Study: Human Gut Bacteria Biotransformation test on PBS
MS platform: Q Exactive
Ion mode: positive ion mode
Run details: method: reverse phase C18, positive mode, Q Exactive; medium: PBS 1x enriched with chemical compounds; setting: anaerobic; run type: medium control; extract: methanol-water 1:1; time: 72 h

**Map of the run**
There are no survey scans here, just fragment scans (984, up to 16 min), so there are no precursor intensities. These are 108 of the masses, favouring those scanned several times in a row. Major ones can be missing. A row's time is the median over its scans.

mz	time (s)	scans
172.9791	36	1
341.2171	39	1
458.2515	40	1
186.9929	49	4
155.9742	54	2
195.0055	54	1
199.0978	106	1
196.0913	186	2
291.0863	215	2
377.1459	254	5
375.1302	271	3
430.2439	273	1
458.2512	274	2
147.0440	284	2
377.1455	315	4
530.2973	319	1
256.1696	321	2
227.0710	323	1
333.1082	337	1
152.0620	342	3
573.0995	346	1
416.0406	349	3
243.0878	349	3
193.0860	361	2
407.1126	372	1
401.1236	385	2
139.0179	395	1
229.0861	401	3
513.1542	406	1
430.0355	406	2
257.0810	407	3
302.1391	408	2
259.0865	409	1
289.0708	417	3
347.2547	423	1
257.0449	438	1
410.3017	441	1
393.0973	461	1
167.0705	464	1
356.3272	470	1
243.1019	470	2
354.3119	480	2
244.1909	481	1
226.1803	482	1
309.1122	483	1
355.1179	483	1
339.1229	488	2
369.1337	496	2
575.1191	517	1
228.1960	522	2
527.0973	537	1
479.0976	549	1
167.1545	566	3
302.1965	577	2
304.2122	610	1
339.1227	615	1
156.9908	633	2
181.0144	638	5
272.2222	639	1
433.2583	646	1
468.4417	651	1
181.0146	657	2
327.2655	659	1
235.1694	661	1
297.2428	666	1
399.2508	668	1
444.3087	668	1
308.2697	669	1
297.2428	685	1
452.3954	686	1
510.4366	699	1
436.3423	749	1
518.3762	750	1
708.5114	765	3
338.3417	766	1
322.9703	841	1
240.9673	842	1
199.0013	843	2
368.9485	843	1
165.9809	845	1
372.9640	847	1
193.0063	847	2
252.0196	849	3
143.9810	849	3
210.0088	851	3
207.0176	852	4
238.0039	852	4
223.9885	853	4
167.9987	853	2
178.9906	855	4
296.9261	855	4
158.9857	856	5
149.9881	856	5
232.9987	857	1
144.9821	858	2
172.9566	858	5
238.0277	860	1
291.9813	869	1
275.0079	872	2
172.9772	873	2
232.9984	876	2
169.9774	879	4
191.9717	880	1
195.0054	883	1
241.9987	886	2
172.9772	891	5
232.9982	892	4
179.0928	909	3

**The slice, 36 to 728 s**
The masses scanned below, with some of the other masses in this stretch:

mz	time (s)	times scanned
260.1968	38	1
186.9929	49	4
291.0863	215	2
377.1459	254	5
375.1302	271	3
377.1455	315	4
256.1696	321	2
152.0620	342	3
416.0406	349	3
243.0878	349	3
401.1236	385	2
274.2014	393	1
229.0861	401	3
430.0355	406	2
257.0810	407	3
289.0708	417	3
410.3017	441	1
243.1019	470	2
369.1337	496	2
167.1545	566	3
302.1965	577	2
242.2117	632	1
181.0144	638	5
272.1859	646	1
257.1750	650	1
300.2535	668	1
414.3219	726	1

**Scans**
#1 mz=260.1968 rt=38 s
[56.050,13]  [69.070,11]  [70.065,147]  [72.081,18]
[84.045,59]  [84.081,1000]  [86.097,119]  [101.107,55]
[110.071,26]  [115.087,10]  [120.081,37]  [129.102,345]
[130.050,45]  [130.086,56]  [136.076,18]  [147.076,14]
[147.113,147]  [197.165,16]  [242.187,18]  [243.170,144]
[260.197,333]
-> C12H25N3O3, seen as [M+H]+. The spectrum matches H-Lys-Leu-OH, CC(C)CC(NC(=O)C(N)CCCCN)C(=O)O (MSI level 2). Ambiguous: Lysyl-Isoleucine (CCC(C)C(NC(=O)C(N)CCCCN)C(=O)O) fits too.
Assigned peaks:
260.197 C12H26N3O3+ precursor
243.170 C12H23N2O3+ loss of NH3
242.187 C12H24N3O2+ loss of H2O
197.165 C11H21N2O+ loss of CH5NO2
147.113 C6H15N2O2+ loss of C6H11NO
147.076 C5H11N2O3+ loss of C7H15N
130.086 C6H12NO2+ loss of C6H14N2O
130.050 C5H8NO3+ loss of C7H18N2
129.102 C6H13N2O+ loss of C6H13NO2
120.081 C8H10N+
101.107 C5H13N2+ loss of C7H13NO3
86.097 C5H12N+ loss of C7H14N2O3
84.081 C5H10N+ loss of C7H16N2O3
84.045 C4H6NO+ loss of C8H20N2O2

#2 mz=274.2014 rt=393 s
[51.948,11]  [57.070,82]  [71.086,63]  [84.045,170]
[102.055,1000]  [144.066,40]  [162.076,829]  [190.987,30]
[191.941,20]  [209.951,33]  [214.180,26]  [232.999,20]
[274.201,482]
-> Likely formula C14H27NO4 ([M+H]+, ion C14H28NO4+). (p = 0.92).
Candidates for C14H27NO4 [M+H]+, with the chance of each:
0.07 CCCCCC(CC)NC(CCCC(=O)O)C(=O)O
0.07 3-[2-carboxyethyl(octan-3-yl)amino]propanoic acid, CCCCCC(CC)N(CCC(=O)O)CCC(=O)O
0.86 other
Assigned peaks:
274.201 C14H28NO4+ precursor
162.076 C6H12NO4+ loss of C8H16
102.055 C4H8NO2+ loss of C10H20O2
84.045 C4H6NO+ loss of C10H22O3
71.086 C5H11+
57.070 C4H9+

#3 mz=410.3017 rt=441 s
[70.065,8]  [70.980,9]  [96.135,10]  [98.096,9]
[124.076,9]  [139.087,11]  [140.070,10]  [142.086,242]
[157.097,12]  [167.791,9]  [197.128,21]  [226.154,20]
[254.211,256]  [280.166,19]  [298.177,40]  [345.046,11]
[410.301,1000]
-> Likely formula C22H39N3O4 ([M+H]+, ion C22H40N3O4+). (p = 0.95).
Assigned peaks:
410.301 C22H40N3O4+ precursor
298.177 C14H24N3O4+ loss of C8H16
280.166 C14H22N3O3+ loss of C8H18O
254.211 C15H28NO2+ loss of C7H12N2O2
226.154 C11H20N3O2+ loss of C11H20O2
197.128 C10H17N2O2+
157.097 C7H13N2O2+
142.086 C7H12NO2+
139.087 C7H11N2O+

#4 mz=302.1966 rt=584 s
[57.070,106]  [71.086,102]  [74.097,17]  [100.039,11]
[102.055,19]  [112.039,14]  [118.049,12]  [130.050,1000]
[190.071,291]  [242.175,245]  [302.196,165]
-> Likely formula C15H27NO5 ([M+H]+, ion C15H28NO5+). (p = 0.98).
Assigned peaks:
302.196 C15H28NO5+ precursor
242.175 C13H24NO3+ loss of C2H4O2
190.071 C7H12NO5+ loss of C8H16
130.050 C5H8NO3+ loss of C10H20O2
71.086 C5H11+
57.070 C4H9+

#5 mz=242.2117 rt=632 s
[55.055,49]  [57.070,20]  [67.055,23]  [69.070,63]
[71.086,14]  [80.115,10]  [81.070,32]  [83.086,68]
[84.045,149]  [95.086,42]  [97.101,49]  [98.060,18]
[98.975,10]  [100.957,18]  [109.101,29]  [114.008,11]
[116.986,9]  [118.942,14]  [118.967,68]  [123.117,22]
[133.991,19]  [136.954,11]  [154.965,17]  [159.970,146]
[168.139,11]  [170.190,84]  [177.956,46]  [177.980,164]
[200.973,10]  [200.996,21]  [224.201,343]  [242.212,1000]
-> The ion is C14H28NO2+. (p = 0.97).
Assigned peaks:
242.212 C14H28NO2+ precursor
224.201 C14H26NO+ loss of H2O
170.190 C11H24N+ loss of C3H4O2
123.117 C9H15+ loss of C5H13NO2
109.101 C8H13+ loss of C6H15NO2
98.060 C5H8NO+ loss of C9H20O
97.101 C7H13+ loss of C7H15NO2
95.086 C7H11+ loss of C7H17NO2
84.045 C4H6NO+ loss of C10H22O
83.086 C6H11+ loss of C8H17NO2
81.070 C6H9+ loss of C8H19NO2
71.086 C5H11+ loss of C9H17NO2
69.070 C5H9+ loss of C9H19NO2
67.055 C5H7+ loss of C9H21NO2
57.070 C4H9+ loss of C10H19NO2
55.055 C4H7+ loss of C10H21NO2

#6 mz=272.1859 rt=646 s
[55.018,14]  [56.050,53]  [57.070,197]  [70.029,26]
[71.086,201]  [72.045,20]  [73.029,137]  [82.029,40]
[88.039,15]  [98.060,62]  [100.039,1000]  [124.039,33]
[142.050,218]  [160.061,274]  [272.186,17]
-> Likely formula C14H25NO4 ([M+H]+, ion C14H26NO4+). (p = 0.84).
Assigned peaks:
272.186 C14H26NO4+ precursor
160.061 C6H10NO4+ loss of C8H16
142.050 C6H8NO3+ loss of C8H18O
100.039 C4H6NO2+ loss of C10H20O2
98.060 C5H8NO+ loss of C9H18O3
82.029 C4H4NO+ loss of C10H22O3
73.029 C3H5O2+ loss of C11H21NO2
71.086 C5H11+
57.070 C4H9+
56.050 C3H6N+

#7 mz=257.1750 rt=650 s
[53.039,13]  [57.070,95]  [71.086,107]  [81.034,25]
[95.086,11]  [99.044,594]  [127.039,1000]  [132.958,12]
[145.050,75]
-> Likely formula C14H24O4 ([M+H]+, ion C14H25O4+). (p = 0.97).
Assigned peaks:
145.050 C6H9O4+ loss of C8H16
127.039 C6H7O3+ loss of C8H18O
99.044 C5H7O2+ loss of C9H18O2
71.086 C5H11+ loss of C9H14O4
57.070 C4H9+

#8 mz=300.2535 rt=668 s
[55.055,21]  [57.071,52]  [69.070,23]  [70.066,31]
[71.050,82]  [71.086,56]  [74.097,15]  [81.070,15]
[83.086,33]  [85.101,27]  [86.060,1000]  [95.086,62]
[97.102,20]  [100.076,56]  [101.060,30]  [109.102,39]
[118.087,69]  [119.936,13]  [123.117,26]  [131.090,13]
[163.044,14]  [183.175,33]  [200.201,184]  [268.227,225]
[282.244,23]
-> Likely formula C17H33NO3 ([M+H]+, ion C17H34NO3+). (p = 0.85).
Assigned peaks:
268.227 C16H30NO2+ loss of CH4O
200.201 C12H26NO+ loss of C5H8O2
118.087 C5H12NO2+ loss of C12H22O
100.076 C5H10NO+
95.086 C7H11+
86.060 C4H8NO+
71.086 C5H11+
71.050 C4H7O+
57.071 C4H9+

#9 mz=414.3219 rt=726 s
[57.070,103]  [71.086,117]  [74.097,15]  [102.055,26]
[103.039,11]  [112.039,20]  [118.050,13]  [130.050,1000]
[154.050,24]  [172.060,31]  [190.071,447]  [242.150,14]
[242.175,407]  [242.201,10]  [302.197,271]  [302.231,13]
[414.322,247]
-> Likely formula C23H43NO5 ([M+H]+, ion C23H44NO5+). (p = 0.96).
Assigned peaks:
414.322 C23H44NO5+ precursor
302.197 C15H28NO5+ loss of C8H16
242.175 C13H24NO3+ loss of C10H20O2
190.071 C7H12NO5+
130.050 C5H8NO3+
71.086 C5H11+
57.070 C4H9+

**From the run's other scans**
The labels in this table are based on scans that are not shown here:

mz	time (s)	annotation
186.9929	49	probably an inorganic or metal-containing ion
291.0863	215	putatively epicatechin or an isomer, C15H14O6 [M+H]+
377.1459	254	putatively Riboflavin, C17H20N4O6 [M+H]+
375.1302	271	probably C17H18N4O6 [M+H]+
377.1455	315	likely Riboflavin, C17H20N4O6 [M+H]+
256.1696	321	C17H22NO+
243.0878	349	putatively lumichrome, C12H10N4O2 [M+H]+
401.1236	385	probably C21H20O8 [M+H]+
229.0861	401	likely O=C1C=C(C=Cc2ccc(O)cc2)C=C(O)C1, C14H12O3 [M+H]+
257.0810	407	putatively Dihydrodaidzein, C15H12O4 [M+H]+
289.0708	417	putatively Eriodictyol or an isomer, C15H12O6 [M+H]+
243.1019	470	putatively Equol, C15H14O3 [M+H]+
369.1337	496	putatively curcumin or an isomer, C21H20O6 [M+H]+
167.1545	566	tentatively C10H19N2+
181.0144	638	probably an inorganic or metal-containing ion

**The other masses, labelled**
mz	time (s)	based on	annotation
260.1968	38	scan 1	putatively H-Lys-Leu-OH or an isomer, C12H25N3O3 [M+H]+
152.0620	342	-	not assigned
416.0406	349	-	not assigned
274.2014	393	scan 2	probably C14H27NO4 [M+H]+
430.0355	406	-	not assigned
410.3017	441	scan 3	probably C22H39N3O4 [M+H]+
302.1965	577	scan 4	probably C15H27NO5 [M+H]+
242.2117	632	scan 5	C14H28NO2+
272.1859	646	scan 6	probably C14H25NO4 [M+H]+
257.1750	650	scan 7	probably C14H24O4 [M+H]+
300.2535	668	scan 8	probably C17H33NO3 [M+H]+
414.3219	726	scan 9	probably C23H43NO5 [M+H]+